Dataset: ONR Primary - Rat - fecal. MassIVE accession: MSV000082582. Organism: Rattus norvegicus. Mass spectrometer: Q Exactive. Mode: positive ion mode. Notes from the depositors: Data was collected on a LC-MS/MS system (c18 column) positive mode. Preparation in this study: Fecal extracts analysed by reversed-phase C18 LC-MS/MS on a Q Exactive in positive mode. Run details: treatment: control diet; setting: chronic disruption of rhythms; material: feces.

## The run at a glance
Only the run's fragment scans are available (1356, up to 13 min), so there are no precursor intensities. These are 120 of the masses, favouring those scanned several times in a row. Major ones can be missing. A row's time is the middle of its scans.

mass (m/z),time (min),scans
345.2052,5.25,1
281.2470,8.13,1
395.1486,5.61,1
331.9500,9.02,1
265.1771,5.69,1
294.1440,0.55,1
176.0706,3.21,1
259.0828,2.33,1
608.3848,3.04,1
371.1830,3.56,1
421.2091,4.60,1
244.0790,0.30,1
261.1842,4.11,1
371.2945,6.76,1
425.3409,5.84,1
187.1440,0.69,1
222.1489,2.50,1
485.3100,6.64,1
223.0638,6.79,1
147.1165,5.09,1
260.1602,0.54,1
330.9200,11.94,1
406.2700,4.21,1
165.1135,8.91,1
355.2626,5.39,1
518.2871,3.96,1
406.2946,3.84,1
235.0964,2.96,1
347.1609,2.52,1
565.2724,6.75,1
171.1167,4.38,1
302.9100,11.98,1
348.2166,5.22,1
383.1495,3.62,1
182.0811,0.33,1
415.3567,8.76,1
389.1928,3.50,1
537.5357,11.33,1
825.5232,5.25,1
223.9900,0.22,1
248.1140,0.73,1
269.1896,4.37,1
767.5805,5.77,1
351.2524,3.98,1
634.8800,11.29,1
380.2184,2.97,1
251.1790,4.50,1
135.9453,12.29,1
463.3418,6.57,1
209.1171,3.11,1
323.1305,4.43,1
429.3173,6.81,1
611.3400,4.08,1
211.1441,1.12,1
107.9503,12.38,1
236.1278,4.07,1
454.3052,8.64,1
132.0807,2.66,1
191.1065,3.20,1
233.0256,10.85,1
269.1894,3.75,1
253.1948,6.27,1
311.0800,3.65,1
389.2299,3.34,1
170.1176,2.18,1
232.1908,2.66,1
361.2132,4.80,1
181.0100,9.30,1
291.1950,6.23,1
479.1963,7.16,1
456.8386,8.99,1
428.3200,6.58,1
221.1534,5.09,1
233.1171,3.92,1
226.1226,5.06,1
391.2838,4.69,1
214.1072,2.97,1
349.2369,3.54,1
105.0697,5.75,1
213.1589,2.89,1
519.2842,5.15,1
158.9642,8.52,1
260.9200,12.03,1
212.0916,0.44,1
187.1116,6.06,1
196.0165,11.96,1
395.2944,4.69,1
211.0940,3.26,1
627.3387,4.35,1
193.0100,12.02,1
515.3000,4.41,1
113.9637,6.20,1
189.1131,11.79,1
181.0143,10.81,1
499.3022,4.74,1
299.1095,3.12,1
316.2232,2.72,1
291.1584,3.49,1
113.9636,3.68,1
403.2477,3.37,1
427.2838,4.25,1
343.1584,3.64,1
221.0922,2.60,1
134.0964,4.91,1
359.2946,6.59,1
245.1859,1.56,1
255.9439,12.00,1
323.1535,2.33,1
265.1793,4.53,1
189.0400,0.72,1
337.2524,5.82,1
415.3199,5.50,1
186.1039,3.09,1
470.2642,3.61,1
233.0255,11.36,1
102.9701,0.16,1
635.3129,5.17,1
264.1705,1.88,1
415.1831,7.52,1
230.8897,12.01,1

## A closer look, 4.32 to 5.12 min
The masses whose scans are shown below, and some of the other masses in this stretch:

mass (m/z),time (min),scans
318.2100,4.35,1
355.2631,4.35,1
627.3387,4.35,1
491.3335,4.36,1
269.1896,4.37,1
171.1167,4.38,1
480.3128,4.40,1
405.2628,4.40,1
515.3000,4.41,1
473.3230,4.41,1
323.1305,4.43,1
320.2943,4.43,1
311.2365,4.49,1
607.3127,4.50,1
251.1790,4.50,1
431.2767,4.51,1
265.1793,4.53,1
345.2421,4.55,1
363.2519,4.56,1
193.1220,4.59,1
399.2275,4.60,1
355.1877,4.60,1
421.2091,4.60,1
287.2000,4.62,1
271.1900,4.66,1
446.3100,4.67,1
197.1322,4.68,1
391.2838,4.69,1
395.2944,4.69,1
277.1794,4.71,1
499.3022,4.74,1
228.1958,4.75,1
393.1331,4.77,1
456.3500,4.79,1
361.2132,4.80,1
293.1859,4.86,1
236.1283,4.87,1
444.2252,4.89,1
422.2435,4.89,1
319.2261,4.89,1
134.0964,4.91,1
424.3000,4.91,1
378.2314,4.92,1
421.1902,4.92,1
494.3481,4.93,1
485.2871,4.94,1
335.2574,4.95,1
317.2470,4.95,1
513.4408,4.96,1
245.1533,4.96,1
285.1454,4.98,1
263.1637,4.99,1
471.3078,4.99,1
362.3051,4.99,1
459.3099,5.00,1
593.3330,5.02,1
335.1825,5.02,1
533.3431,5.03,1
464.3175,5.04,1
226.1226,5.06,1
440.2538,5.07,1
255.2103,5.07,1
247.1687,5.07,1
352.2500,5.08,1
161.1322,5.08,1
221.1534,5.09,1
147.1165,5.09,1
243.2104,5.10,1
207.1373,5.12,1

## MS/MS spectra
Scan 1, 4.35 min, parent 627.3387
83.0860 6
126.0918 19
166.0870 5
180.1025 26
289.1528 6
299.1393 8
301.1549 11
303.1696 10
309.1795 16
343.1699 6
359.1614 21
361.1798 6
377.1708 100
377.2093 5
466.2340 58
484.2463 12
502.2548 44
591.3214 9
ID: Likely formula C33H46N4O8 ([M+H]+, ion C33H47N4O8+). Estimated probability 0.92.
Peak formulas, by exact mass: 502.2548 C26H36N3O7+; 466.2340 C26H32N3O5+; 377.1708 C19H25N2O6+; 361.1798 C24H25O3+; 359.1614 C19H23N2O5+; 343.1699 C24H23O2+; 303.1696 C17H23N2O3+; 301.1549 C17H21N2O3+; 299.1393 C17H19N2O3+; 180.1025 C10H14NO2+; 166.0870 C9H12NO2+; 126.0918 C7H12NO+; 83.0860 C6H11+

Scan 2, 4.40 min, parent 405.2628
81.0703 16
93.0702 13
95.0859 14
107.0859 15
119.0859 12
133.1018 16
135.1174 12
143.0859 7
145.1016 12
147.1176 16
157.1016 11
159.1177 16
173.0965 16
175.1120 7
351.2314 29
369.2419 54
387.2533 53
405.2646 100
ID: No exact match. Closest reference: a known compound, CC(CCC(=O)O)C1CCC2C3C(=O)CC4CC(=O)CCC4(C)C3CCC12C ([M+H]+ 389.2686), shifted by +15.9949 (+O). Likely C24H36O5, observed as [M+H]+. Treat the relationship as a lead only.
Peak formulas, by exact mass: 405.2646 C24H37O5+ precursor; 387.2533 C24H35O4+ (loss of H2O); 369.2419 C24H33O3+ (loss of 2 H2O); 351.2314 C24H31O2+ (loss of 3 H2O); 175.1120 C12H15O+; 173.0965 C12H13O+; 159.1177 C12H15+; 157.1016 C12H13+; 147.1176 C11H15+; 145.1016 C11H13+; 143.0859 C11H11+; 135.1174 C10H15+; 133.1018 C10H13+; 119.0859 C9H11+; 107.0859 C8H11+; 95.0859 C7H11+; 93.0702 C7H9+; 81.0703 C6H9+

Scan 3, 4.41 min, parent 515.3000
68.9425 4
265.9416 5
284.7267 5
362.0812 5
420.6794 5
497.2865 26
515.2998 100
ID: Ion formula probably C28H44NaO7+. This scan alone may not settle the call. Estimated probability 0.85.
Candidates for C28H44O7 [M+Na]+, with the chance of each: Polyporoid a, CC(C)C(C)C(O)C1OC2CC3(O)C4=CC(=O)C5CC(O)C(O)CC5(C)C4CCC3(C)C2C1(C)O (0.06); CC(C1OC1C(C)(O)C1CCC2C3=CC(=O)C4CC(O)C(O)CC4(C)C3C(O)CC21C)C(C)(C)O (0.04); CC(C)C(C)C1OC1C(C)(O)C1CCC2(O)C3=CC(=O)C4CC(O)C(O)CC4(C)C3C(O)CC12C (0.03); something else (0.87)
Peak formulas, by exact mass: 515.2998 C28H44NaO7+ precursor; 497.2865 C28H42NaO6+ (loss of H2O)

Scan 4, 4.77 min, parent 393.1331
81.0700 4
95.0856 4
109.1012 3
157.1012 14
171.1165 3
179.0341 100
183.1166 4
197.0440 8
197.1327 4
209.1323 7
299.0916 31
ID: Ion formula C23H21O6+; adduct and structure open. Estimated probability 0.99. Class: Diarylheptanoids.
Candidates for C23H20O6 [M+H]+, with the chance of each: COc1cc(O)c(Cc2ccccc2O)c(O)c1C(=O)C=Cc1ccc(O)cc1 (0.16); COc1cc(O)c(Cc2ccccc2O)c2c1C(=O)CC(c1ccc(O)cc1)O2 (in silico) (0.03); Methylphelligrin B, COc1cc(O)c2c(c1Cc1ccccc1O)OC(c1ccc(O)cc1)CC2=O (0.03); something else (0.78)
Peak formulas, by exact mass: 299.0916 C17H15O5+ (loss of C6H6O); 209.1323 C16H17+; 197.1327 C15H17+; 197.0440 C9H9O5+; 183.1166 C14H15+; 179.0341 C9H7O4+; 157.1012 C12H13+; 95.0856 C7H11+

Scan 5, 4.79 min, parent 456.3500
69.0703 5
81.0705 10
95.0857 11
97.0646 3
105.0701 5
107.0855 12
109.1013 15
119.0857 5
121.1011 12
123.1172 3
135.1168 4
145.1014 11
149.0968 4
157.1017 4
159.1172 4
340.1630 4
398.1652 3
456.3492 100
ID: Candidate ion formulas, none certain: C26H50NO3S+, score 0.84. If right, neutral C26H49NO3S, [M+H]+. Under C26H50NO3S+: peaks explained: 159.1172 C12H15+, 157.1017 C12H13+, 149.0968 C10H13O+, 145.1014 C11H13+, 135.1168 C10H15+, 123.1172 C9H15+, 121.1011 C9H13+, 119.0857 C9H11+, 109.1013 C8H13+, 107.0855 C8H11+, 105.0701 C8H9+, 97.0646 C6H9O+, 95.0857 C7H11+, 81.0705 C6H9+, 69.0703 C5H9+.

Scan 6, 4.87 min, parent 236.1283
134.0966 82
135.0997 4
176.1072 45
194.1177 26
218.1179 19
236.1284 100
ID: Likely formula C13H17NO3 ([M+H]+, ion C13H18NO3+). Estimated probability 0.99.
Peak formulas, by exact mass: 236.1284 C13H18NO3+ precursor; 218.1179 C13H16NO2+ (loss of H2O); 194.1177 C11H16NO2+ (loss of C2H2O); 176.1072 C11H14NO+ (loss of C2H4O2); 134.0966 C9H12N+

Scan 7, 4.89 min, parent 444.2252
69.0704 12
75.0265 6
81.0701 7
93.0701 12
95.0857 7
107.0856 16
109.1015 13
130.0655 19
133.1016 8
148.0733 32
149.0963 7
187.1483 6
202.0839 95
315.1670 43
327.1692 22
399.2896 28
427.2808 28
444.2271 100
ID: Ion formula probably C25H31N3NaO3+. This scan alone may not settle the call. Estimated probability 0.86.
Peak formulas, by exact mass: 444.2271 C25H31N3NaO3+ precursor; 315.1670 C16H24N2NaO3+; 202.0839 C10H13NNaO2+; 187.1483 C14H19+; 149.0963 C10H13O+; 148.0733 C7H11NNaO+; 133.1016 C10H13+; 130.0655 C9H8N+; 109.1015 C8H13+; 107.0856 C8H11+; 95.0857 C7H11+; 93.0701 C7H9+; 81.0701 C6H9+; 69.0704 C5H9+

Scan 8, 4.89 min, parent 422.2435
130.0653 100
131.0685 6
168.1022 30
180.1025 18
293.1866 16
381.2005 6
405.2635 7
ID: Likely formula C25H31N3O3 ([M+H]+, ion C25H32N3O3+). Estimated probability 0.89.
Peak formulas, by exact mass: 293.1866 C16H25N2O3+; 180.1025 C10H14NO2+; 168.1022 C9H14NO2+; 130.0653 C9H8N+

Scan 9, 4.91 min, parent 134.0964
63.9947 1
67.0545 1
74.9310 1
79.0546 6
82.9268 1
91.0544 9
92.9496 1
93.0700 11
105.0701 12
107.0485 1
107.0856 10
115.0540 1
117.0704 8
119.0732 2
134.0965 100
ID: Ion formula C9H12N+; adduct and structure open. Estimated probability 0.99.
Peak formulas, by exact mass: 134.0965 C9H12N+ precursor; 117.0704 C9H9+ (loss of NH3); 107.0856 C8H11+ (loss of HCN); 105.0701 C8H9+ (loss of CH3N); 93.0700 C7H9+ (loss of C2H3N); 91.0544 C7H7+ (loss of C2H5N); 79.0546 C6H7+ (loss of C3H5N); 67.0545 C5H7+ (loss of C4H5N)

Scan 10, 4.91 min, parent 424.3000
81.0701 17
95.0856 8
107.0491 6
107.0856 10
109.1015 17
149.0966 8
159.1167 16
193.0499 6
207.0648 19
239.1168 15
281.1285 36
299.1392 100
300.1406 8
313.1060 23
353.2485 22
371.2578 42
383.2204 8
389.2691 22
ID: Small ions: 159.1167 C12H15+, 149.0966 C10H13O+, 109.1015 C8H13+, 107.0856 C8H11+, 107.0491 C7H7O+, 95.0856 C7H11+, 81.0701 C6H9+.

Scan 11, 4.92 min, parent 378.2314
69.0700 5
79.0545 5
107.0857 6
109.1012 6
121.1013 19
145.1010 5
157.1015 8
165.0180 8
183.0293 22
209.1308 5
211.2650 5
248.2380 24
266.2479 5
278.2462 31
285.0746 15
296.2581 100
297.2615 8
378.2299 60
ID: Small ions: 157.1015 C12H13+, 121.1013 C9H13+, 109.1012 C8H13+, 107.0857 C8H11+.

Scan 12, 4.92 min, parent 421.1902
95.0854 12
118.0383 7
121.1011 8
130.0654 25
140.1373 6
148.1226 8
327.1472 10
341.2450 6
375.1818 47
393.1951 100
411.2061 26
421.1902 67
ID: Precursor loses CO to 393.1951. Small ions: 130.0654 C9H8N+, 121.1011 C9H13+, 95.0854 C7H11+. Possible markers: 130.0654 (indole methylene).

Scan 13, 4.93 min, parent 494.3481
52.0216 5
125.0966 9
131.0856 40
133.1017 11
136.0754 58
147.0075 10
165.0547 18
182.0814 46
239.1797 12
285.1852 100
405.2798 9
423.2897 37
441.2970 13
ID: Ion formula probably C28H48NO6+. Another ion of the same compound would help confirm this. Estimated probability 0.65.
Peak formulas, by exact mass: 423.2897 C28H39O3+; 405.2798 C28H37O2+; 239.1797 C18H23+; 182.0814 C9H12NO3+; 165.0547 C9H9O3+; 136.0754 C8H10NO+; 133.1017 C10H13+; 131.0856 C10H11+; 125.0966 C8H13O+

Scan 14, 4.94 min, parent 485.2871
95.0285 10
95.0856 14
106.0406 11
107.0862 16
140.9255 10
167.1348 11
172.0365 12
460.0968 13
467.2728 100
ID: Ion formula C27H42NaO6+; adduct and structure open. This scan alone may not settle the call.

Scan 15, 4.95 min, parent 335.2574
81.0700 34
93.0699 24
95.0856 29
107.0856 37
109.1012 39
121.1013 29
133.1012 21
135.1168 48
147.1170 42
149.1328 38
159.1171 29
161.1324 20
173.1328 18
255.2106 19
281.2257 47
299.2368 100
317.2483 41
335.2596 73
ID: Formula C21H34O3, ion [M+H]+. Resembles 11-Keto-pregnanediol (CC(O)C1CCC2C3CCC4CC(O)CCC4(C)C3C(=O)CC12C) but not peak for peak; possibly an isomer.
Peak formulas, by exact mass: 335.2596 C21H35O3+ precursor; 317.2483 C21H33O2+ (loss of H2O); 299.2368 C21H31O+ (loss of 2 H2O); 281.2257 C21H29+ (loss of 3 H2O); 255.2106 C19H27+; 173.1328 C13H17+; 161.1324 C12H17+; 159.1171 C12H15+; 149.1328 C11H17+; 147.1170 C11H15+; 135.1168 C10H15+; 133.1012 C10H13+; 121.1013 C9H13+; 109.1012 C8H13+; 107.0856 C8H11+; 95.0856 C7H11+

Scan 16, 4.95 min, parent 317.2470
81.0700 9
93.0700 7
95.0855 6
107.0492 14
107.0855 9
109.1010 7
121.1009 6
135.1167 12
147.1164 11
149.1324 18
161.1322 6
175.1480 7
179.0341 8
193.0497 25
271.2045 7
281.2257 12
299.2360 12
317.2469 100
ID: Elutes with scan 15, and together they fit one molecule, C21H34O3, as [M+H]+ there and [M+H-H2O]+ here. The ion is then C21H33O2+.
Candidates, with the chance of each: 5beta-pregnan-3,20-dione, CC(=O)C1CCC2C3CCC4CC(=O)CCC4(C)C3CCC12C as [M+H]+ (0.14); CC(=O)C1(O)CCC2C3CCC4CC(O)CCC4(C)C3CCC21C as [M+H-H2O]+ (0.03); CC12CCCCC1CCC1C2CCC2(C)C1CCC21CC(=O)O1 as [M+H]+ (0.03); something else (0.80)
Peak formulas, by exact mass: 317.2469 C21H33O2+ precursor; 299.2360 C21H31O+ (loss of H2O); 281.2257 C21H29+ (loss of 2 H2O); 175.1480 C13H19+; 161.1322 C12H17+; 149.1324 C11H17+; 147.1164 C11H15+; 135.1167 C10H15+; 121.1009 C9H13+; 109.1010 C8H13+; 107.0855 C8H11+; 107.0492 C7H7O+; 95.0855 C7H11+; 93.0700 C7H9+; 81.0700 C6H9+

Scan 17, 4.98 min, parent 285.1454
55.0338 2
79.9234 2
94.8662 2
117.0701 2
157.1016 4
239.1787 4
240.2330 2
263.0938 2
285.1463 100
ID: Ion formula C16H22NaO3+; adduct and structure open. Another ion of the same compound would help confirm this.

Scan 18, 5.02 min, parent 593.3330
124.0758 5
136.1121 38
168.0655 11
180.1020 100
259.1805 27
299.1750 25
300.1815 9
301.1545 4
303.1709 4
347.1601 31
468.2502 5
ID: Tentatively Urobilinogen, CCC1=C(C)C(Cc2[nH]c(Cc3[nH]c(CC4NC(=O)C(C)=C4CC)c(C)c3CCC(=O)O)c(CCC(=O)O)c2C)NC1=O (C33H44N4O6, [M+H]+). Estimated probability 0.61.
Candidates for C33H44N4O6 [M+H]+, with the chance of each: Urobilinogen, CCC1=C(C)C(Cc2[nH]c(Cc3[nH]c(CC4NC(=O)C(C)=C4CC)c(C)c3CCC(=O)O)c(CCC(=O)O)c2C)NC1=O (0.61); CCC1=C(C)C(Cc2[nH]c(Cc3[nH]c(CC4NC(=O)C(CC)=C4C)c(C)c3CCC(=O)O)c(CCC(=O)O)c2C)NC1=O (0.08); something else (0.31)
Peak formulas, by exact mass: 468.2502 C26H34N3O5+; 347.1601 C18H23N2O5+; 303.1709 C17H23N2O3+; 300.1815 C15H26NO5+; 299.1750 C18H23N2O2+; 259.1805 C16H23N2O+; 180.1020 C10H14NO2+; 168.0655 C8H10NO3+; 136.1121 C9H14N+; 124.0758 C7H10NO+

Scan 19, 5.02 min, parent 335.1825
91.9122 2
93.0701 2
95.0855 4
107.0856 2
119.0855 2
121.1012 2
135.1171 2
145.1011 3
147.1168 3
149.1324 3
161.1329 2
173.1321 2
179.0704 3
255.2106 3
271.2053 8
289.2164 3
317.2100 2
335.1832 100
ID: Ion formula probably C17H28NaO5+. This scan alone may not settle the call. Estimated probability 0.69.
Peak formulas, by exact mass: 335.1832 C17H28NaO5+ precursor; 179.0704 C10H11O3+; 173.1321 C13H17+; 161.1329 C12H17+; 149.1324 C11H17+; 147.1168 C11H15+; 145.1011 C11H13+; 135.1171 C10H15+; 121.1012 C9H13+; 119.0855 C9H11+; 107.0856 C8H11+; 95.0855 C7H11+; 93.0701 C7H9+

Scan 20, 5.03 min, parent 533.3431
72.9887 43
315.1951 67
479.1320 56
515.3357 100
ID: Ion formula probably C29H50NaO7+. This scan alone may not settle the call. Estimated probability 0.76.
Peak formulas, by exact mass: 515.3357 C29H48NaO6+ (loss of H2O)

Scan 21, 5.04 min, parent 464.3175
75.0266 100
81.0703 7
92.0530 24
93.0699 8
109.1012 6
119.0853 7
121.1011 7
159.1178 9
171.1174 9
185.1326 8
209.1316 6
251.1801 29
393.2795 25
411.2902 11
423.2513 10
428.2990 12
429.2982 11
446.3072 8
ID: Likely formula C27H47NO4S ([M+H-H2O]+, ion C27H46NO3S+). This scan alone may not settle the call. Estimated probability 0.73.
Candidates for C27H47NO4S [M+H-H2O]+, with the chance of each: CSCCNC(=O)CCC(C)C1CCC2C3C(O)CC4CC(O)CCC4(C)C3CC(O)C12C (0.42); CSCCNC(=O)CCC(C)C1CCC2C3C(O)C(O)C4CC(O)CCC4(C)C3CCC12C (0.07); something else (0.51)
Peak formulas, by exact mass: 446.3072 C27H44NO2S+ (loss of H2O); 428.2990 C27H42NOS+ (loss of 2 H2O); 251.1801 C19H23+; 185.1326 C14H17+; 171.1174 C13H15+; 159.1178 C12H15+; 121.1011 C9H13+; 119.0853 C9H11+; 109.1012 C8H13+; 93.0699 C7H9+; 92.0530 C3H10NS+; 81.0703 C6H9+; 75.0266 C3H7S+

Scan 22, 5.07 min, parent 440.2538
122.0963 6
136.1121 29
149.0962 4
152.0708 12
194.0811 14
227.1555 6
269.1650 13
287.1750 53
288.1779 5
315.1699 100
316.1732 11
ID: Candidate ion formulas, none certain: C21H40NNaO5P+, score 0.09. Small ions: 152.0708 C8H10NO2+, 136.1121 C9H14N+, 122.0963 C8H12N+.

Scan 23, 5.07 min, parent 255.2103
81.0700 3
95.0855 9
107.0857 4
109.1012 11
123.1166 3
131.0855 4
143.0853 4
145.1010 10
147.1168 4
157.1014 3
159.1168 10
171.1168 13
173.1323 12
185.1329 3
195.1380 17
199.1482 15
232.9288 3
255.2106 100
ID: Ion formula C19H27+; adduct and structure open. Estimated probability 0.96.
Peak formulas, by exact mass: 255.2106 C19H27+ precursor; 199.1482 C15H19+ (loss of C4H8); 185.1329 C14H17+ (loss of C5H10); 173.1323 C13H17+ (loss of C6H10); 171.1168 C13H15+ (loss of C6H12); 159.1168 C12H15+ (loss of C7H12); 157.1014 C12H13+ (loss of C7H14); 147.1168 C11H15+; 145.1010 C11H13+; 143.0853 C11H11+; 131.0855 C10H11+; 123.1166 C9H15+; 109.1012 C8H13+; 107.0857 C8H11+; 95.0855 C7H11+; 81.0700 C6H9+

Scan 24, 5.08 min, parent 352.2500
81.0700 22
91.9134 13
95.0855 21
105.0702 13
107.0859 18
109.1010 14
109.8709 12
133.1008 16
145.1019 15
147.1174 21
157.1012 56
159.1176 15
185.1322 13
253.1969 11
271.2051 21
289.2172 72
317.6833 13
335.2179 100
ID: Small ions: 159.1176 C12H15+, 147.1174 C11H15+, 145.1019 C11H13+, 133.1008 C10H13+, 109.1010 C8H13+, 107.0859 C8H11+, 105.0702 C8H9+, 95.0855 C7H11+, 81.0700 C6H9+.

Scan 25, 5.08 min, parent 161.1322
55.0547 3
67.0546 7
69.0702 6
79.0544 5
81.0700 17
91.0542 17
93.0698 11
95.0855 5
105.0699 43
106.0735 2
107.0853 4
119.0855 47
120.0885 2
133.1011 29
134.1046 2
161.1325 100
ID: Ion formula C12H17+; adduct and structure open. Estimated probability 0.99.
Peak formulas, by exact mass: 161.1325 C12H17+ precursor; 133.1011 C10H13+ (loss of C2H4); 119.0855 C9H11+ (loss of C3H6); 107.0853 C8H11+ (loss of C4H6); 105.0699 C8H9+ (loss of C4H8); 95.0855 C7H11+ (loss of C5H6); 93.0698 C7H9+ (loss of C5H8); 91.0542 C7H7+ (loss of C5H10); 81.0700 C6H9+ (loss of C6H8); 79.0544 C6H7+ (loss of C6H10); 69.0702 C5H9+ (loss of C7H8); 67.0546 C5H7+ (loss of C7H10); 55.0547 C4H7+

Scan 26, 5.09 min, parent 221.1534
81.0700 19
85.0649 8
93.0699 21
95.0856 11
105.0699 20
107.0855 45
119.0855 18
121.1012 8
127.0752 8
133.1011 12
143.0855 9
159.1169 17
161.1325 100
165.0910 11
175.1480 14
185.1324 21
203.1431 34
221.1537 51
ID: Ion formula C14H21O2+; adduct and structure open. Estimated probability 1.00.
Peak formulas, by exact mass: 221.1537 C14H21O2+ precursor; 203.1431 C14H19O+ (loss of H2O); 185.1324 C14H17+ (loss of 2 H2O); 175.1480 C13H19+ (loss of CH2O2); 165.0910 C10H13O2+ (loss of C4H8); 161.1325 C12H17+ (loss of C2H4O2); 159.1169 C12H15+ (loss of C2H6O2); 143.0855 C11H11+; 133.1011 C10H13+ (loss of C4H8O2); 127.0752 C7H11O2+ (loss of C7H10); 121.1012 C9H13+; 119.0855 C9H11+; 107.0855 C8H11+; 105.0699 C8H9+; 95.0856 C7H11+; 93.0699 C7H9+; 85.0649 C5H9O+; 81.0700 C6H9+

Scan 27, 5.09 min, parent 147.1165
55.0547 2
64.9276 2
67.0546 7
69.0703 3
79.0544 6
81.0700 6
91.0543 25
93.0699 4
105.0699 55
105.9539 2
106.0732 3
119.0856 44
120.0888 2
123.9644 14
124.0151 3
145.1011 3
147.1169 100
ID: Ion formula C11H15+; adduct and structure open. Estimated probability 1.00.
Peak formulas, by exact mass: 147.1169 C11H15+ precursor; 119.0856 C9H11+ (loss of C2H4); 105.0699 C8H9+ (loss of C3H6); 93.0699 C7H9+ (loss of C4H6); 91.0543 C7H7+ (loss of C4H8); 81.0700 C6H9+ (loss of C5H6); 79.0544 C6H7+ (loss of C5H8); 69.0703 C5H9+ (loss of C6H6); 67.0546 C5H7+ (loss of C6H8)

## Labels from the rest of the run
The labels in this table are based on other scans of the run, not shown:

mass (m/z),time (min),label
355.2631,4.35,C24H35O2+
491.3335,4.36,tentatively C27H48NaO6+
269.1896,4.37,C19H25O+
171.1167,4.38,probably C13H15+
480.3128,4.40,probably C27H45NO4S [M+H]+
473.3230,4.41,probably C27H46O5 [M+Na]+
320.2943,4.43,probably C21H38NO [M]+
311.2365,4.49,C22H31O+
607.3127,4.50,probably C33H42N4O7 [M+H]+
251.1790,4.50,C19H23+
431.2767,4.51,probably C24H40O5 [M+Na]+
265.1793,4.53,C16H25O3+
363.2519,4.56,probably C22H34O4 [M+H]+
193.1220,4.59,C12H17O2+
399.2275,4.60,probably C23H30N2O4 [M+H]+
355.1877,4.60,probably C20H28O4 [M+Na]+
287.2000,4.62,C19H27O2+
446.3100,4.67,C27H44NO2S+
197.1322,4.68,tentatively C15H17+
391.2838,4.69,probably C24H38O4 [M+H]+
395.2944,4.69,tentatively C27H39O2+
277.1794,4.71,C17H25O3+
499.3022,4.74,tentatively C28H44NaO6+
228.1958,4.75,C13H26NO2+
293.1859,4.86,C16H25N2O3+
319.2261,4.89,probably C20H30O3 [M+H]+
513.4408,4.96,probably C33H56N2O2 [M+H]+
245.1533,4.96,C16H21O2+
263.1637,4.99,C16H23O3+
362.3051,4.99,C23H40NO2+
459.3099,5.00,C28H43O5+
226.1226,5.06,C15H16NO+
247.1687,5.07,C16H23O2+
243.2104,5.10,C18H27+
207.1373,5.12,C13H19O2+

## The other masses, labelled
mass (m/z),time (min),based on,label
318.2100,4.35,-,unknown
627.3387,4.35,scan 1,probably C33H46N4O8 [M+H]+
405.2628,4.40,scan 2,probably C24H36O5 [M+H]+
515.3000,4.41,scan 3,tentatively C28H44NaO7+
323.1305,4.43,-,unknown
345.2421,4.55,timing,probably [M+H-H2O]+ of the molecule that gives 363.2519 (C22H34O4)
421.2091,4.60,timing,probably [M+Na]+ of the molecule that gives 399.2275 (C23H30N2O4)
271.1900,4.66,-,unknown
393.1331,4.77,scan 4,C23H21O6+
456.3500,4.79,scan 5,unknown
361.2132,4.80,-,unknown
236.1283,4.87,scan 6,probably C13H17NO3 [M+H]+
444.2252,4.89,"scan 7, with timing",probably [M+Na]+ of the molecule that gives 422.2435 (C25H31N3O3)
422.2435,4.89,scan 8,probably C25H31N3O3 [M+H]+
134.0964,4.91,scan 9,C9H12N+
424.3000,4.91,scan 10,unknown
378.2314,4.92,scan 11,unknown
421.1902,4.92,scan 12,unknown
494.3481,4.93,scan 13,tentatively C28H48NO6+
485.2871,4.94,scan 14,probably C27H42NaO6+
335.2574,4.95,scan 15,"tentatively 11-Keto-pregnanediol or an isomer, C21H34O3 [M+H]+"
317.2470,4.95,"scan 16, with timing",probably [M+H-H2O]+ of the molecule that gives 335.2574 (tentatively 11-Keto-pregnanediol or an isomer)
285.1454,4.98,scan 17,probably C16H22NaO3+
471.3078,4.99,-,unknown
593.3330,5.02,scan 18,"tentatively Urobilinogen, C33H44N4O6 [M+H]+"
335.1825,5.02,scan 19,tentatively C17H28NaO5+
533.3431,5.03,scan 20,tentatively C29H50NaO7+
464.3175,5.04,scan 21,probably C27H47NO4S [M+H-H2O]+
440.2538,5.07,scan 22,unknown
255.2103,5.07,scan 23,C19H27+
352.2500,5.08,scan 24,unknown
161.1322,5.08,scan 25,C12H17+
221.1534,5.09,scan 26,C14H21O2+
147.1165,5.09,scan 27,C11H15+

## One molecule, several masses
- At 4.56 min, 2 masses probably come from one molecule, C22H34O4: 363.2519 [M+H]+ and 345.2421 [M+H-H2O]+.
- At 4.60 min, 2 masses probably come from one molecule, C23H30N2O4: 399.2275 [M+H]+ and 421.2091 [M+Na]+.
- At 4.89 min, 2 masses probably come from one molecule, C25H31N3O3: 422.2435 [M+H]+ and 444.2252 [M+Na]+.
- At 4.95 min, 2 masses probably come from one molecule, tentatively 11-Keto-pregnanediol or an isomer (C21H34O3): 335.2574 [M+H]+ and 317.2470 [M+H-H2O]+.